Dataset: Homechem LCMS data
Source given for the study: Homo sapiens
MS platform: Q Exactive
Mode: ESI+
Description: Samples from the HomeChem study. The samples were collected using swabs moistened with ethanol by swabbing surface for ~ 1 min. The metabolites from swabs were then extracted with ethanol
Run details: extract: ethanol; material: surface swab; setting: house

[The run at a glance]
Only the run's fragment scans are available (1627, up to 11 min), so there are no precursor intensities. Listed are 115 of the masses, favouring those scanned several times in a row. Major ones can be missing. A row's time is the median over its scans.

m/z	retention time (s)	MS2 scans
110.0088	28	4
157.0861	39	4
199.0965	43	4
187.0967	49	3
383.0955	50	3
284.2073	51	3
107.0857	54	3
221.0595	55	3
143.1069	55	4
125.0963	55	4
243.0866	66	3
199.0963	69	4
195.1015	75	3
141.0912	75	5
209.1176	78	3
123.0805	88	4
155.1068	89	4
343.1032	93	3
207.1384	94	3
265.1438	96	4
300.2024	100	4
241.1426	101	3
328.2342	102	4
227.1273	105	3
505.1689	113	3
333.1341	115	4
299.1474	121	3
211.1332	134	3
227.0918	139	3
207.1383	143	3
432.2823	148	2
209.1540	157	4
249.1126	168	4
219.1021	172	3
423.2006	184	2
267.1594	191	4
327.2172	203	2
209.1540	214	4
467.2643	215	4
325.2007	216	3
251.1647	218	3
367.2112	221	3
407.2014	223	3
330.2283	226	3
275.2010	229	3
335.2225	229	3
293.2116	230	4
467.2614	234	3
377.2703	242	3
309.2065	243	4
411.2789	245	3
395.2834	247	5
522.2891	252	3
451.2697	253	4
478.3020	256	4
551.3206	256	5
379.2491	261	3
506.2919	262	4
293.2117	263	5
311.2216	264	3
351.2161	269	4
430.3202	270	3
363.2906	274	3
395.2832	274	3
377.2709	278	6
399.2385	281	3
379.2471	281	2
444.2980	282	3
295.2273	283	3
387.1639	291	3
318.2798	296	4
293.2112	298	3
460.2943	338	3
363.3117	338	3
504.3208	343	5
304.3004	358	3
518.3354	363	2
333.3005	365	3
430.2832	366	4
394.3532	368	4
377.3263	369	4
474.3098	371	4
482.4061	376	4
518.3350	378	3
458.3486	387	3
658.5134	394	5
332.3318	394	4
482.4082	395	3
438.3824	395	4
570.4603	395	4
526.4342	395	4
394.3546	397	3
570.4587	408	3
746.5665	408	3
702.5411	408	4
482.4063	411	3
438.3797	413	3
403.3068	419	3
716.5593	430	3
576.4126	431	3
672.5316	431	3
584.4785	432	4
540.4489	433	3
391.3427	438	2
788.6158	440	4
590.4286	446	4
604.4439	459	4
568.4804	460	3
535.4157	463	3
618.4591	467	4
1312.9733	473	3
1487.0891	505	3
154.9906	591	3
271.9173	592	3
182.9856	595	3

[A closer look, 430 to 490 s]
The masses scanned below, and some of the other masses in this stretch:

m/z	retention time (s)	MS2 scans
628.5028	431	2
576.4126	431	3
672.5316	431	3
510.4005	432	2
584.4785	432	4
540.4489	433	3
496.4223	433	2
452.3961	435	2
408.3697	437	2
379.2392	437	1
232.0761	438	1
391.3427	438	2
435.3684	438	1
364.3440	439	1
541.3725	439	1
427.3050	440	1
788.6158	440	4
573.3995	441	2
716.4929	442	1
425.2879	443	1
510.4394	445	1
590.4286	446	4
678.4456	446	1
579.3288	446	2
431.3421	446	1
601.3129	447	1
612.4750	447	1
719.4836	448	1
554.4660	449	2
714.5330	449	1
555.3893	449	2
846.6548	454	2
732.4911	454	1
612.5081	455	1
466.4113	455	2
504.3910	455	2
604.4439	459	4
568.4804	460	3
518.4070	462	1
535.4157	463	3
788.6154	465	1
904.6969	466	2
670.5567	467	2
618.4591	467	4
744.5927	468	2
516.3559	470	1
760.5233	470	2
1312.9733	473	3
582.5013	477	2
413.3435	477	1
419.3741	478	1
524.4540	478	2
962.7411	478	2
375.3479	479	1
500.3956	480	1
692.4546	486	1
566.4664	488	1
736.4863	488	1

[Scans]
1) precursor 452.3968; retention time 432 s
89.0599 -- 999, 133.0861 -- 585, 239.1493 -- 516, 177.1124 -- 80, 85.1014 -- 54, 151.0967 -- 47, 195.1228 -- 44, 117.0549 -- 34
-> Likely CCCCCCCCCCCCCCOCCOCCOCCOCCOCCO or a close isomer (C24H50O6, [M+NH4]+). Class: Organooxygen compounds.
Assigned peaks: 85.1014: C6H13+; 151.0967: C6H15O4+; 195.1228: C8H19O5+; 239.1493: C10H23O6+

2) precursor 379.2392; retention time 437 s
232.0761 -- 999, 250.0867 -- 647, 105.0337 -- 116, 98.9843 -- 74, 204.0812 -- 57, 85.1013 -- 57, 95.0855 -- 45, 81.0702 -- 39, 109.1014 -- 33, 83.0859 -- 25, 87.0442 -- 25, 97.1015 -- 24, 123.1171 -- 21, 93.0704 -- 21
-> Best structure, with high confidence: Octocrylene, CCCCC(CC)COC(=O)C(C#N)=C(c1ccccc1)c1ccccc1 (C24H27NO2, [M+NH4]+). Much of the strong signal is not assigned to this ion.

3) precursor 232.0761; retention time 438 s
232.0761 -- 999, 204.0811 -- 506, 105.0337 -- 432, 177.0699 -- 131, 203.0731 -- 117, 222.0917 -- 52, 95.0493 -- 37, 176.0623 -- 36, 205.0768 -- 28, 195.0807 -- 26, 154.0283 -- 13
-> [M+H-H2O]+ of C16H11NO2, probably 2-Cyano-3,3-diphenylacrylic acid, N#CC(C(=O)O)=C(c1ccccc1)c1ccccc1. Class: Benzene and substituted derivatives.
Candidates for C16H11NO2 [M+H-H2O]+, with the chance of each: 2-Cyano-3,3-diphenylacrylic acid, N#CC(C(=O)O)=C(c1ccccc1)c1ccccc1: 80%; not listed: 20%
Assigned peaks: 105.0337: C7H5O+; 177.0699: C14H9+ (C2HNO lost); 203.0731: C15H9N+•; 204.0811: C15H10N+ (CO lost); 232.0761: C16H10NO+ (precursor)

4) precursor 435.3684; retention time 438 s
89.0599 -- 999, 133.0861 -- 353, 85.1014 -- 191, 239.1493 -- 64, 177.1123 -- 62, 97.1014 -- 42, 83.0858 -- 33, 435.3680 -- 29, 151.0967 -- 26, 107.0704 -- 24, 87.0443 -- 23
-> Appears at about the same time as scan 1, and together they fit one molecule, C24H50O6, as [M+NH4]+ there and [M+H]+ here. Tentatively CCCCCCCCCCCCCCOCCOCCOCCOCCOCCO or a related isomer (C24H50O6, [M+H]+). Class: Organooxygen compounds.
Assigned peaks: 85.1014: C6H13+; 97.1014: C7H13+; 239.1493: C10H23O6+; 435.3680: C24H51O6+ (precursor)

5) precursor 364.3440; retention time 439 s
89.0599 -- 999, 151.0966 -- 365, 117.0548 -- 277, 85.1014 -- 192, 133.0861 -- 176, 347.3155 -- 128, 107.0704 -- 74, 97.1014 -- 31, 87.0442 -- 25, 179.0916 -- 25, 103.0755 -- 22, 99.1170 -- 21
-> Tentatively 2-[2-(2-tetradecoxyethoxy)ethoxy]ethanol, CCCCCCCCCCCCCCOCCOCCOCCO or a related isomer (C20H42O4, [M+NH4]+). Class: Organooxygen compounds.
Assigned peaks: 85.1014: C6H13+; 107.0704: C4H11O3+; 117.0548: C5H9O3+; 151.0966: C6H15O4+; 347.3155: C20H43O4+ (NH3 lost)

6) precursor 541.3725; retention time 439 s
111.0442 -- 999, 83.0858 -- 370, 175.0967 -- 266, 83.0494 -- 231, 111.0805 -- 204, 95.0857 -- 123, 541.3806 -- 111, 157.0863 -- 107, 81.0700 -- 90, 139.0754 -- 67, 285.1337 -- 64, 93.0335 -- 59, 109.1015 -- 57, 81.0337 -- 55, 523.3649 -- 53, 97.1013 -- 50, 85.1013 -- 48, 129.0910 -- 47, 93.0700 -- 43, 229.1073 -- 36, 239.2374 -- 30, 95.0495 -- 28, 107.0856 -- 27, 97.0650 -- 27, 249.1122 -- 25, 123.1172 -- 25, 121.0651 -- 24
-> Best ion formula, uncertain: C30H53O8+. Another ion of the same compound would help confirm this.
Assigned peaks: 81.0337: C5H5O+; 81.0700: C6H9+; 83.0494: C5H7O+; 83.0858: C6H11+; 85.1013: C6H13+; 93.0335: C6H5O+; 93.0700: C7H9+; 95.0857: C7H11+; 97.1013: C7H13+; 109.1015: C8H13+; 111.0442: C6H7O2+; 111.0805: C7H11O+; 129.0910: C7H13O2+; 139.0754: C8H11O2+; 157.0863: C8H13O3+; 175.0967: C8H15O4+; 285.1337: C14H21O6+; 523.3649: C30H51O7+ (H2O lost); 541.3806: C30H53O8+ (precursor)

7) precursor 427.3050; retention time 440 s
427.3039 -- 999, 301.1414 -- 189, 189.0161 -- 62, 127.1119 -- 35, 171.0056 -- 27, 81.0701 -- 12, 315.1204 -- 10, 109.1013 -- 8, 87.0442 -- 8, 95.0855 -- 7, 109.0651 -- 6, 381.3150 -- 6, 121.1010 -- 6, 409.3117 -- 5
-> Best ion formula, uncertain: C24H43O6+. A better scan would help confirm this.

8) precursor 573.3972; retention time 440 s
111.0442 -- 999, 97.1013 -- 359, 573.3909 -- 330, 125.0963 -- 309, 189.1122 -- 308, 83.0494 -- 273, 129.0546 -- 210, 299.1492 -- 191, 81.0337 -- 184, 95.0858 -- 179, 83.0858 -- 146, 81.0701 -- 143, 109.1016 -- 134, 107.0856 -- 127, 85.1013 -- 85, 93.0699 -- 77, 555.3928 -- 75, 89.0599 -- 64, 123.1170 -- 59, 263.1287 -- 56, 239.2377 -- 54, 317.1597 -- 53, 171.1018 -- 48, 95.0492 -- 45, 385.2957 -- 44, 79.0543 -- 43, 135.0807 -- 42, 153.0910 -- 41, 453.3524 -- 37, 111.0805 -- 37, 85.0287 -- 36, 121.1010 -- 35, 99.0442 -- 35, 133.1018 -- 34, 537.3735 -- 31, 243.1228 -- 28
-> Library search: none. Formula candidates: C29H58NaO9+ 0.13. By mass alone: 129.0546 C6H9O3+, 125.0963 C8H13O+, 123.1170 C9H15+, 111.0442 C6H7O2+, 109.1016 C8H13+, 107.0856 C8H11+, 97.1013 C7H13+, 95.0858 C7H11+, 93.0699 C7H9+, 89.0599 C4H9O2+, 85.1013 C6H13+, 83.0858 C6H11+, 83.0494 C5H7O+, 81.0701 C6H9+, 81.0337 C5H5O+.

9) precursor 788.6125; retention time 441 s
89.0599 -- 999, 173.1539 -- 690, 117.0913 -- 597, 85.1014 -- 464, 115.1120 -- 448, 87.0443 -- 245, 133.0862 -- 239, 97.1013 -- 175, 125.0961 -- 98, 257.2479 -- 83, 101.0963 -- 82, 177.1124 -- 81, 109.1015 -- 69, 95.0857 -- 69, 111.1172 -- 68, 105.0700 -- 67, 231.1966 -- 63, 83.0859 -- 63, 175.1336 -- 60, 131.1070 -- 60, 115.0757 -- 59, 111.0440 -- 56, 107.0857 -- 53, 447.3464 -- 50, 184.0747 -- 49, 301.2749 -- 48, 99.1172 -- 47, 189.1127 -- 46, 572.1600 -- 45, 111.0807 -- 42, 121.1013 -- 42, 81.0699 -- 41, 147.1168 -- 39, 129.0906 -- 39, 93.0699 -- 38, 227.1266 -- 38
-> C40H86NO13+; most likely C40H82O13 as [M+NH4]+. No structure assigned. Class: Organooxygen compounds.
Assigned peaks: 81.0699: C6H9+; 83.0859: C6H11+; 85.1014: C6H13+; 87.0443: C4H7O2+; 89.0599: C4H9O2+; 95.0857: C7H11+; 97.1013: C7H13+; 99.1172: C7H15+; 101.0963: C6H13O+; 105.0700: C8H9+; 107.0857: C8H11+; 109.1015: C8H13+; 111.0440: C6H7O2+; 111.0807: C7H11O+; 111.1172: C8H15+; 115.0757: C6H11O2+; 115.1120: C7H15O+; 117.0913: C6H13O2+; 121.1013: C9H13+; 125.0961: C8H13O+; 131.1070: C7H15O2+; 133.0862: C6H13O3+; 173.1539: C10H21O2+; 175.1336: C9H19O3+; 177.1124: C8H17O4+; 189.1127: C9H17O4+; 231.1966: C13H27O3+; 257.2479: C16H33O2+; 301.2749: C18H37O3+

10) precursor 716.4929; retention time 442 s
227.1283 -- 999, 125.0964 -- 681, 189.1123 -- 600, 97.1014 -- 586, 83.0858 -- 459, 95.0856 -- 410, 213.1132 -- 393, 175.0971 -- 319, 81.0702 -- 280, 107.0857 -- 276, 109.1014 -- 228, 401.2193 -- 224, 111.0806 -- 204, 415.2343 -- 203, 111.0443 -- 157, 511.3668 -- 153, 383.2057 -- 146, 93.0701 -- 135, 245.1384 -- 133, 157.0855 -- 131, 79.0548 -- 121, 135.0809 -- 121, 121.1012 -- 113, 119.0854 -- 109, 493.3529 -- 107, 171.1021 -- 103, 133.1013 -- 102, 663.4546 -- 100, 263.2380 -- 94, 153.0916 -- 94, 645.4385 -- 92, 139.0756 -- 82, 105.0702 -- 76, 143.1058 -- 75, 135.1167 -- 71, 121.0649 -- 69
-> C38H70NO11+; most likely C38H66O11 as [M+NH4]+. No structure assigned.
Assigned peaks: 79.0548: C6H7+; 81.0702: C6H9+; 83.0858: C6H11+; 93.0701: C7H9+; 95.0856: C7H11+; 97.1014: C7H13+; 105.0702: C8H9+; 107.0857: C8H11+; 109.1014: C8H13+; 111.0443: C6H7O2+; 111.0806: C7H11O+; 119.0854: C9H11+; 121.0649: C8H9O+; 121.1012: C9H13+; 125.0964: C8H13O+; 133.1013: C10H13+; 135.0809: C9H11O+; 135.1167: C10H15+; 139.0756: C8H11O2+; 153.0916: C9H13O2+; 157.0855: C8H13O3+; 171.1021: C9H15O3+; 175.0971: C8H15O4+; 189.1123: C9H17O4+; 213.1132: C11H17O4+; 227.1283: C12H19O4+; 245.1384: C12H21O5+; 263.2380: C18H31O+; 415.2343: C21H35O8+; 493.3529: C29H49O6+; 645.4385: C38H61O8+

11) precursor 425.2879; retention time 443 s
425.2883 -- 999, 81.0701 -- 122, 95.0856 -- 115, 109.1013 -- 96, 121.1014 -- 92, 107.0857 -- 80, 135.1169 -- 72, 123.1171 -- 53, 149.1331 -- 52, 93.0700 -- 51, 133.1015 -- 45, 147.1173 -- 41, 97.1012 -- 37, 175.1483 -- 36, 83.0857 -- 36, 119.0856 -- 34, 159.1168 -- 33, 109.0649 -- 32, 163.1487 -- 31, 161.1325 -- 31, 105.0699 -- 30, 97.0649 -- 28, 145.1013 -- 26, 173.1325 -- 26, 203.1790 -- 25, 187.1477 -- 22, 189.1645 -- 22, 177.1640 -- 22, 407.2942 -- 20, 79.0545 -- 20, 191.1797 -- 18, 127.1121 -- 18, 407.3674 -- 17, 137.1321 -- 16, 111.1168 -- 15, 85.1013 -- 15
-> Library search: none. Formula candidates: C28H41OS+ 0.16; C22H42NaO6+ 0.14. By mass alone: 173.1325 C13H17+, 163.1487 C12H19+, 161.1325 C12H17+, 159.1168 C12H15+, 149.1331 C11H17+, 147.1173 C11H15+, 145.1013 C11H13+, 135.1169 C10H15+, 133.1015 C10H13+, 127.1121 C8H15O+, 123.1171 C9H15+, 121.1014 C9H13+, 119.0856 C9H11+, 111.1168 C8H15+, 109.1013 C8H13+, 109.0649 C7H9O+, 107.0857 C8H11+, 105.0699 C8H9+, 97.1012 C7H13+, 97.0649 C6H9O+, 95.0856 C7H11+, 93.0700 C7H9+, 85.1013 C6H13+, 83.0857 C6H11+, 81.0701 C6H9+, 79.0545 C6H7+.

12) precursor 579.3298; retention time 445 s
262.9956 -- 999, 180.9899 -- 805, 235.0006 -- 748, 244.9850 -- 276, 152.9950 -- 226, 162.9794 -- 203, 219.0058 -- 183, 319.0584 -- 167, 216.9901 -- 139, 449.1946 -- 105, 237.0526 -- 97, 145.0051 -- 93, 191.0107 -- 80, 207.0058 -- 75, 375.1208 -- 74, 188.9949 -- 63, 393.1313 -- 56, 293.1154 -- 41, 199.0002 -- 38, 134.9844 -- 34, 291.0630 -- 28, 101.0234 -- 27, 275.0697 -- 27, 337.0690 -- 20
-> Best ion formula, uncertain: C28H52O10P+.
Assigned peaks: 145.0051: C5H6O3P+; 152.9950: C3H6O5P+; 162.9794: C4H4O5P+; 180.9899: C4H6O6P+; 188.9949: C6H6O5P+; 191.0107: C6H8O5P+; 207.0058: C6H8O6P+; 216.9901: C7H6O6P+; 219.0058: C7H8O6P+; 235.0006: C7H8O7P+; 237.0526: C8H14O6P+; 244.9850: C8H6O7P+; 262.9956: C8H8O8P+; 293.1154: C12H22O6P+; 393.1313: C16H26O9P+; 449.1946: C20H34O9P+

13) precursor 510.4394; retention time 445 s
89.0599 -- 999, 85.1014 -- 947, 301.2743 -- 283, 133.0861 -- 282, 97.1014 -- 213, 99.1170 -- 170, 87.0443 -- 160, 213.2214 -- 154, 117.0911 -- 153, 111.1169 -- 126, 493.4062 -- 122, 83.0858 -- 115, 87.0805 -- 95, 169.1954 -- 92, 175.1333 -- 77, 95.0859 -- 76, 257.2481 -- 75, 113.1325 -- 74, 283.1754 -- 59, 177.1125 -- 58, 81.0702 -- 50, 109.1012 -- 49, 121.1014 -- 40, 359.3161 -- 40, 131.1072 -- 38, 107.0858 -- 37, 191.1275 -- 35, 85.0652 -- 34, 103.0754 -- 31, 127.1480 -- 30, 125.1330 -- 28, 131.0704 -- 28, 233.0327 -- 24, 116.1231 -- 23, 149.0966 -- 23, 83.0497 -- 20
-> Tentatively CCCCCCCCCCCCCCCOCCOCCOCCOCCOCCOCCO or a related isomer (C27H56O7, [M+NH4]+). Class: Organooxygen compounds.
Assigned peaks: 81.0702: C6H9+; 83.0858: C6H11+; 85.1014: C6H13+; 87.0443: C4H7O2+; 87.0805: C5H11O+; 95.0859: C7H11+; 97.1014: C7H13+; 99.1170: C7H15+; 109.1012: C8H13+; 111.1169: C8H15+; 113.1325: C8H17+; 117.0911: C6H13O2+; 121.1014: C9H13+; 169.1954: C12H25+; 175.1333: C9H19O3+; 213.2214: C14H29O+; 257.2481: C16H33O2+; 283.1754: C12H27O7+

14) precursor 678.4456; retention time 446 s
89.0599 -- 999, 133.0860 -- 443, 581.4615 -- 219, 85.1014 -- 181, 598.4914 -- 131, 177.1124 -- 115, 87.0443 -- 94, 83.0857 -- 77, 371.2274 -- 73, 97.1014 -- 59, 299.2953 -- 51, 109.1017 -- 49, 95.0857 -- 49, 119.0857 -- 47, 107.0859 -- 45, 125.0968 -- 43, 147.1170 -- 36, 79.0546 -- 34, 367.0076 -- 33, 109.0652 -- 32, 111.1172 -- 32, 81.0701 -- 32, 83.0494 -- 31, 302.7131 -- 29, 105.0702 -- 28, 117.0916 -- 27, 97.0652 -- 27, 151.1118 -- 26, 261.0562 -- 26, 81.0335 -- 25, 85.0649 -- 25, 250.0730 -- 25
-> C31H68NO12S+; most likely C31H64O12S as [M+NH4]+. No structure assigned.
Candidates for C31H64O12S [M+NH4]+, with the chance of each: CCCCCCCCCCCCCCCOCCOCCOCCOCCOCCOCCOCCOCCOS(=O)(=O)O (in silico): 17%; not listed: 83%
Assigned peaks: 83.0857: C6H11+; 85.1014: C6H13+; 87.0443: C4H7O2+; 89.0599: C4H9O2+; 95.0857: C7H11+; 97.1014: C7H13+; 107.0859: C8H11+; 109.1017: C8H13+; 119.0857: C9H11+; 125.0968: C8H13O+; 133.0860: C6H13O3+; 177.1124: C8H17O4+; 299.2953: C19H39O2+; 371.2274: C16H35O9+; 581.4615: C31H65O9+ (H3NO3S lost)

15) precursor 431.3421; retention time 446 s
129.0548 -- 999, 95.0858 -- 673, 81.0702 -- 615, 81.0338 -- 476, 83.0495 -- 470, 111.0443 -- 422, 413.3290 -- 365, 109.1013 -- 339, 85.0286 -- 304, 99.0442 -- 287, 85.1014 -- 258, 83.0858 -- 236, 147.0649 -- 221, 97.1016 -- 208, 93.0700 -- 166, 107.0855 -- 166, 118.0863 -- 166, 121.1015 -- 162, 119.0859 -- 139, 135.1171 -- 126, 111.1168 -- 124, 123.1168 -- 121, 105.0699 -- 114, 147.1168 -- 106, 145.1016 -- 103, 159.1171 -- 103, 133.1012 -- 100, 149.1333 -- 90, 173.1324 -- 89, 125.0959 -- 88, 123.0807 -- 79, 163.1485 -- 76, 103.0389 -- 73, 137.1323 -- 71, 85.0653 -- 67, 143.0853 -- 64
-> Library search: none. No formula scored well. By mass alone: 173.1324 C13H17+, 163.1485 C12H19+, 159.1171 C12H15+, 147.1168 C11H15+, 145.1016 C11H13+, 143.0853 C11H11+, 137.1323 C10H17+, 135.1171 C10H15+, 133.1012 C10H13+, 129.0548 C6H9O3+, 125.0959 C8H13O+, 123.1168 C9H15+, 123.0807 C8H11O+, 121.1015 C9H13+, 119.0859 C9H11+, 118.0863 C5H12NO2+, 111.1168 C8H15+, 111.0443 C6H7O2+, 109.1013 C8H13+, 107.0855 C8H11+, 105.0699 C8H9+, 103.0389 C4H7O3+, 99.0442 C5H7O2+, 97.1016 C7H13+, 95.0858 C7H11+, 93.0700 C7H9+, 85.1014 C6H13+, 85.0653 C5H9O+, 85.0286 C4H5O2+, 83.0858 C6H11+, 83.0495 C5H7O+, 81.0702 C6H9+, 81.0338 C5H5O+.

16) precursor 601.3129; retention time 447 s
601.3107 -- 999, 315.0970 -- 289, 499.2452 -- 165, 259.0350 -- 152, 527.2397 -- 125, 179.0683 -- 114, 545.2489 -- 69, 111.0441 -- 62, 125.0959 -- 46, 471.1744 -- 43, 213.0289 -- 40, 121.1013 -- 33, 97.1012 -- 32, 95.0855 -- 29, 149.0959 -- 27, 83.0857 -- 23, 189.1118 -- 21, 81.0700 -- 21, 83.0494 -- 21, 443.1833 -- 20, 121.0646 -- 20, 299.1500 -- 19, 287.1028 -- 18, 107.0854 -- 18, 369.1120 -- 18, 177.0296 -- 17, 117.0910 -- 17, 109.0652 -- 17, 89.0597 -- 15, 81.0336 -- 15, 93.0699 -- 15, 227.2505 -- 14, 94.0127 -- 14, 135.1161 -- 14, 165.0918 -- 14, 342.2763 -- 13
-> C28H51NaO10P+; most likely C28H51O10P as [M+Na]+. No structure assigned. A better scan would help confirm this.
Assigned peaks: 81.0336: C5H5O+; 81.0700: C6H9+; 83.0494: C5H7O+; 83.0857: C6H11+; 89.0597: C4H9O2+; 93.0699: C7H9+; 95.0855: C7H11+; 97.1012: C7H13+; 107.0854: C8H11+; 109.0652: C7H9O+; 111.0441: C6H7O2+; 117.0910: C6H13O2+; 121.0646: C8H9O+; 121.1013: C9H13+; 125.0959: C8H13O+; 135.1161: C10H15+; 149.0959: C10H13O+; 165.0918: C10H13O2+; 177.0296: C4H11NaO4P+; 179.0683: C8H12NaO3+; 189.1118: C9H17O4+; 213.0289: C7H11NaO4P+; 259.0350: C8H13NaO6P+; 287.1028: C11H21NaO5P+; 299.1500: C15H23O6+; 315.0970: C12H21NaO6P+; 527.2397: C24H41NaO9P+ (C4H10O lost); 545.2489: C24H43NaO10P+ (C4H8 lost); 601.3107: C28H51NaO10P+ (precursor)

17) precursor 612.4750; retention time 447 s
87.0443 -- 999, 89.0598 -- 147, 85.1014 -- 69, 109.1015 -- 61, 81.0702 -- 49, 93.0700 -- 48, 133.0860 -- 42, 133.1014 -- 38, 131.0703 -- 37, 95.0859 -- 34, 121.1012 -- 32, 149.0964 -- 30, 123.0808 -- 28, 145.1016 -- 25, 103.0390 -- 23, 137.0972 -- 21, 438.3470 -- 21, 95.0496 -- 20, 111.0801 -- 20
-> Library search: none. Formula candidates: C37H62N3O4+ 0.45. By mass alone: 109.1015 C8H13+, 89.0598 C4H9O2+, 87.0443 C4H7O2+, 85.1014 C6H13+.

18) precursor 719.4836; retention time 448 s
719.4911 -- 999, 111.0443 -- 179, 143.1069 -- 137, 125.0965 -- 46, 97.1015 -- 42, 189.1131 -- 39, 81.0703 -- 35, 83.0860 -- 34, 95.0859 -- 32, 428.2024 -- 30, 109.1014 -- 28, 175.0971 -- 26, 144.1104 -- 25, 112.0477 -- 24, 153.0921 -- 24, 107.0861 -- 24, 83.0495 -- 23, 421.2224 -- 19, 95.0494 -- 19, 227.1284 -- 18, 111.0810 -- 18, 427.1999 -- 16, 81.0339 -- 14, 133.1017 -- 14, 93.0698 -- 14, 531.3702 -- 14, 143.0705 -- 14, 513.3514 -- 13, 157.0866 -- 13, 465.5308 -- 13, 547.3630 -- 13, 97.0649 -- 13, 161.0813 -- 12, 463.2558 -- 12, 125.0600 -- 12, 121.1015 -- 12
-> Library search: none. No formula scored well. By mass alone: 161.0813 C7H13O4+, 157.0866 C8H13O3+, 143.1069 C8H15O2+, 143.0705 C7H11O3+, 133.1017 C10H13+, 125.0965 C8H13O+, 125.0600 C7H9O2+, 121.1015 C9H13+, 111.0810 C7H11O+, 111.0443 C6H7O2+, 109.1014 C8H13+, 107.0861 C8H11+, 97.1015 C7H13+, 97.0649 C6H9O+, 95.0859 C7H11+, 95.0494 C6H7O+, 93.0698 C7H9+, 83.0860 C6H11+, 83.0495 C5H7O+, 81.0703 C6H9+, 81.0339 C5H5O+.

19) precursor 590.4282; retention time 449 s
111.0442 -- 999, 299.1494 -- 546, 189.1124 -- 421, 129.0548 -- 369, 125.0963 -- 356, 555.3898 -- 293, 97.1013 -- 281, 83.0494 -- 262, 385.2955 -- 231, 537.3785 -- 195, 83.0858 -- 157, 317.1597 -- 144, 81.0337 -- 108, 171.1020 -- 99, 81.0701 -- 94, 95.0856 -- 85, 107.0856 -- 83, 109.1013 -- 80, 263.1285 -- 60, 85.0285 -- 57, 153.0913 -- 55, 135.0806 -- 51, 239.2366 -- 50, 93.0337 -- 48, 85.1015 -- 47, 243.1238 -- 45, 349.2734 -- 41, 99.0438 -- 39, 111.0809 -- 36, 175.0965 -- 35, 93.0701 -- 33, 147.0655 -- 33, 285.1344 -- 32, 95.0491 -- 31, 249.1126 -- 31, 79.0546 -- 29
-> C31H60NO9+; most likely C31H56O9 as [M+NH4]+. No structure assigned.
Assigned peaks: 81.0337: C5H5O+; 81.0701: C6H9+; 83.0494: C5H7O+; 83.0858: C6H11+; 85.0285: C4H5O2+; 85.1015: C6H13+; 93.0337: C6H5O+; 95.0856: C7H11+; 97.1013: C7H13+; 107.0856: C8H11+; 109.1013: C8H13+; 111.0442: C6H7O2+; 125.0963: C8H13O+; 129.0548: C6H9O3+; 135.0806: C9H11O+; 153.0913: C9H13O2+; 171.1020: C9H15O3+; 189.1124: C9H17O4+; 239.2366: C16H31O+; 243.1238: C12H19O5+; 263.1285: C15H19O4+; 299.1494: C15H23O6+; 317.1597: C15H25O7+; 385.2955: C22H41O5+; 537.3785: C31H53O7+ (2 H2O + NH3 lost); 555.3898: C31H55O8+ (H2O + NH3 lost)

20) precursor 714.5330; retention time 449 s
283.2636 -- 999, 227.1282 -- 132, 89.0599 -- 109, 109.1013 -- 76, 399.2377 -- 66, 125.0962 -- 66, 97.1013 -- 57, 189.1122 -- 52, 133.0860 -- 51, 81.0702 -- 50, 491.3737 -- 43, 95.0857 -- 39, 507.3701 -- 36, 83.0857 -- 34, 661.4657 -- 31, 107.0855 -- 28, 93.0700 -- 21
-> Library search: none. Formula candidates: C43H72NO7+ 0.29. By mass alone: 133.0860 C6H13O3+, 125.0962 C8H13O+, 109.1013 C8H13+, 97.1013 C7H13+, 89.0599 C4H9O2+, 81.0702 C6H9+.

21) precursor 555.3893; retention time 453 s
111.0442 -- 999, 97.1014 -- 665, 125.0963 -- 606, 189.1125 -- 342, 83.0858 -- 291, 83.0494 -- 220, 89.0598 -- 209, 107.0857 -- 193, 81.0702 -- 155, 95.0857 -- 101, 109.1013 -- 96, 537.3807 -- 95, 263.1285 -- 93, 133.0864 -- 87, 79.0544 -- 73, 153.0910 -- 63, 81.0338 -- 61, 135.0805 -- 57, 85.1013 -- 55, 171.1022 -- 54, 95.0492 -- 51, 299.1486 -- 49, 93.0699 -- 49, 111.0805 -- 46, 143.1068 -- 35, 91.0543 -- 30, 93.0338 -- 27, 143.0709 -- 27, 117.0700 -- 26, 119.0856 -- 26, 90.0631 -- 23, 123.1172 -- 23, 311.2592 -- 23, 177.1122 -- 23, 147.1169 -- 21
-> Comes out with scan 19, and the two masses fit one molecule, C31H56O9, as [M+NH4]+ there and [M+H-H2O]+ here. That would make the ion C31H55O8+.
Assigned peaks: 79.0544: C6H7+; 81.0338: C5H5O+; 81.0702: C6H9+; 83.0494: C5H7O+; 83.0858: C6H11+; 85.1013: C6H13+; 93.0699: C7H9+; 95.0492: C6H7O+; 95.0857: C7H11+; 97.1014: C7H13+; 107.0857: C8H11+; 109.1013: C8H13+; 111.0442: C6H7O2+; 111.0805: C7H11O+; 125.0963: C8H13O+; 135.0805: C9H11O+; 153.0910: C9H13O2+; 171.1022: C9H15O3+; 189.1125: C9H17O4+; 263.1285: C15H19O4+; 299.1486: C15H23O6+; 537.3807: C31H53O7+ (H2O lost)

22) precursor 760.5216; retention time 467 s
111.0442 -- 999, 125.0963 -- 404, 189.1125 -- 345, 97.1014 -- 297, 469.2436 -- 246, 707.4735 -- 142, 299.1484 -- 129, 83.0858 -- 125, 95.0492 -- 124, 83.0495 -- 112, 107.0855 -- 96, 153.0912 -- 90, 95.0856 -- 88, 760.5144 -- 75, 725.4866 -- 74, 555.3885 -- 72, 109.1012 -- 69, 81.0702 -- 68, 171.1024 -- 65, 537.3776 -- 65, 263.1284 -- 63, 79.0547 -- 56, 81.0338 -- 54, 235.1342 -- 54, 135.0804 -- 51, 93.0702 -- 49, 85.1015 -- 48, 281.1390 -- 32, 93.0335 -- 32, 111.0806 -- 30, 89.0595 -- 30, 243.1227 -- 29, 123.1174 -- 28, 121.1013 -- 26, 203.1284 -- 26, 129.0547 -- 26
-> C40H74NO12+; most likely C40H70O12 as [M+NH4]+. No structure assigned.
Assigned peaks: 79.0547: C6H7+; 81.0338: C5H5O+; 81.0702: C6H9+; 83.0495: C5H7O+; 83.0858: C6H11+; 85.1015: C6H13+; 93.0702: C7H9+; 95.0492: C6H7O+; 95.0856: C7H11+; 97.1014: C7H13+; 107.0855: C8H11+; 109.1012: C8H13+; 111.0442: C6H7O2+; 125.0963: C8H13O+; 135.0804: C9H11O+; 153.0912: C9H13O2+; 171.1024: C9H15O3+; 189.1125: C9H17O4+; 235.1342: C14H19O3+; 263.1284: C15H19O4+; 299.1484: C15H23O6+; 537.3776: C31H53O7+; 555.3885: C31H55O8+; 707.4735: C40H67O10+ (2 H2O + NH3 lost); 725.4866: C40H69O11+ (H2O + NH3 lost); 760.5144: C40H74NO12+ (precursor)

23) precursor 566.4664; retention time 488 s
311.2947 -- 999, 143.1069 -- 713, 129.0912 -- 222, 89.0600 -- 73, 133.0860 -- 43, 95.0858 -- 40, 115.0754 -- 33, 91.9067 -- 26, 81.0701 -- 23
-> C30H64NO8+; most likely C30H60O8 as [M+NH4]+. No structure assigned.
Candidates for C30H60O8 [M+NH4]+, with the chance of each: CCCCCCCCCCCCCCCCCC(=O)OCCOCCOCCOCCOCCOCCO: 53%; CCCCCCCCCCCCCCCCC(CCOCCOCCOCCOCCOCCO)C(=O)O: 3%; not listed: 44%
Assigned peaks: 95.0858: C7H11+; 129.0912: C7H13O2+; 143.1069: C8H15O2+; 311.2947: C20H39O2+

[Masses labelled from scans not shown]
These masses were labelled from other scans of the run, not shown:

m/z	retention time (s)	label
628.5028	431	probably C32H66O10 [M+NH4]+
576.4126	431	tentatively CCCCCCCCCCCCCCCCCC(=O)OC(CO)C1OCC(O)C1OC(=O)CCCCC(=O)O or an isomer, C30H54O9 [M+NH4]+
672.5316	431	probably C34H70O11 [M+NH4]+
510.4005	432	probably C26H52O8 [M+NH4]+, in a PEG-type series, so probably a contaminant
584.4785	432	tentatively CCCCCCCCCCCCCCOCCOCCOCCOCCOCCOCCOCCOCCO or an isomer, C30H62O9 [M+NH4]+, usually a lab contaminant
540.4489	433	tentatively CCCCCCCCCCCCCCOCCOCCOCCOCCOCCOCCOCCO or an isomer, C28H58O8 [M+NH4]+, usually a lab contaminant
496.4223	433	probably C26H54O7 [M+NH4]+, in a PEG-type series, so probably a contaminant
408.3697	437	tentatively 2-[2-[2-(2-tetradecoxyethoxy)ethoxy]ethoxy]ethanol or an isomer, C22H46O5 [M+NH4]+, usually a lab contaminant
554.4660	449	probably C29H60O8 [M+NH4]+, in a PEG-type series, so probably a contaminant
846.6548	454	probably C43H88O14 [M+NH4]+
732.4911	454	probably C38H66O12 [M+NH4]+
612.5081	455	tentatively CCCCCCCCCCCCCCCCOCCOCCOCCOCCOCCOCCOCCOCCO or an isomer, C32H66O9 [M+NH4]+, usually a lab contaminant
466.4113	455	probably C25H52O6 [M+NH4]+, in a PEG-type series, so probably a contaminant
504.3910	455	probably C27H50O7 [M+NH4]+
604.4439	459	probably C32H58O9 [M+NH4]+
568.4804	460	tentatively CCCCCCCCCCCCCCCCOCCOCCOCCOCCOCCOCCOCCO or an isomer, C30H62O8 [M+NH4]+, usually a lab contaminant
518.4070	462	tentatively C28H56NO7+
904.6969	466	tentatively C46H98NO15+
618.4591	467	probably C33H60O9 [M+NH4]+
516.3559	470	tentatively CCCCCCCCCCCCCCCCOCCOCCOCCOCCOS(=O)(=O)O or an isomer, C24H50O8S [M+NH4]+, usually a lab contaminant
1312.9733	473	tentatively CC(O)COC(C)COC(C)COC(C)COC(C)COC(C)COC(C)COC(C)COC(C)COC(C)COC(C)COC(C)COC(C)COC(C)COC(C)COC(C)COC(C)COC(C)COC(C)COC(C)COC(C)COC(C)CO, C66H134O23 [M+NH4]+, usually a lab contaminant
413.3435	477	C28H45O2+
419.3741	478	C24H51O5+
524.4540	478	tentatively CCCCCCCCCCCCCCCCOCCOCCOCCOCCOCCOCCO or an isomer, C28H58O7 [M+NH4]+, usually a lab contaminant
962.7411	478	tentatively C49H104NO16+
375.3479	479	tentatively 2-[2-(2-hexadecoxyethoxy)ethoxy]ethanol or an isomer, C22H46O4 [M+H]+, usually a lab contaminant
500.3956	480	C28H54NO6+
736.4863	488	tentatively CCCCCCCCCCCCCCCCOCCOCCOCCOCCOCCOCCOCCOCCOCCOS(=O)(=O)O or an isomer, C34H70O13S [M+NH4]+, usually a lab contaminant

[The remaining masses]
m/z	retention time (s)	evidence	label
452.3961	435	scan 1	likely CCCCCCCCCCCCCCOCCOCCOCCOCCOCCO or an isomer, C24H50O6 [M+NH4]+, usually a lab contaminant
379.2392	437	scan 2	likely Octocrylene, C24H27NO2 [M+NH4]+ (the spectrum may be mixed), usually a lab contaminant
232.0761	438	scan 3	likely 2-Cyano-3,3-diphenylacrylic acid, C16H11NO2 [M+H-H2O]+
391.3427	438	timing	probably [M+H]+ of the molecule that gives 408.3697 (C22H46O5), usually a lab contaminant
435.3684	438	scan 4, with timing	probably [M+H]+ of the molecule that gives 452.3961 (likely CCCCCCCCCCCCCCOCCOCCOCCOCCOCCO or an isomer), usually a lab contaminant
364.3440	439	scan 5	tentatively 2-[2-(2-tetradecoxyethoxy)ethoxy]ethanol or an isomer, C20H42O4 [M+NH4]+, usually a lab contaminant
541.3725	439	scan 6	tentatively C30H53O8+
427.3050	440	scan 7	tentatively C24H43O6+
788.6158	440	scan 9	probably C40H82O13 [M+NH4]+
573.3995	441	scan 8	not assigned
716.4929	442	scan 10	probably C38H66O11 [M+NH4]+
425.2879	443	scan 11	not assigned
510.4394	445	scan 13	tentatively CCCCCCCCCCCCCCCOCCOCCOCCOCCOCCOCCO or an isomer, C27H56O7 [M+NH4]+, usually a lab contaminant
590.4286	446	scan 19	probably C31H56O9 [M+NH4]+
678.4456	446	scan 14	probably C31H64O12S [M+NH4]+
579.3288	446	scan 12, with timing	probably [M+H]+ of the molecule that gives 601.3129 (C28H51O10P)
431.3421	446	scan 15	not assigned
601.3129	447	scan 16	probably C28H51O10P [M+Na]+
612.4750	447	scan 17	not assigned
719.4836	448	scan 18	not assigned
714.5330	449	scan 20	not assigned
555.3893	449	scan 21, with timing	probably [M+H-H2O]+ of the molecule that gives 590.4286 (C31H56O9)
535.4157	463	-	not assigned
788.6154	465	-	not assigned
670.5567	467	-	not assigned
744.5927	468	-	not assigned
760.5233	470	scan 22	probably C40H70O12 [M+NH4]+
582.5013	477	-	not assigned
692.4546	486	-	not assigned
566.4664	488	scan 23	probably C30H60O8 [M+NH4]+

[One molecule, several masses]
- At 435 s, 2 masses probably come from one molecule, likely CCCCCCCCCCCCCCOCCOCCOCCOCCOCCO or an isomer (C24H50O6), usually a lab contaminant: 452.3961 [M+NH4]+ and 435.3684 [M+H]+.
- At 437 s, 2 masses probably come from one molecule, tentatively 2-[2-[2-(2-tetradecoxyethoxy)ethoxy]ethoxy]ethanol or an isomer (C22H46O5), usually a lab contaminant: 408.3697 [M+NH4]+ and 391.3427 [M+H]+.
- At 446 s, 2 masses probably come from one molecule, C31H56O9: 590.4286 [M+NH4]+ and 555.3893 [M+H-H2O]+.
- At 447 s, 2 masses probably come from one molecule, C28H51O10P: 601.3129 [M+Na]+ and 579.3288 [M+H]+.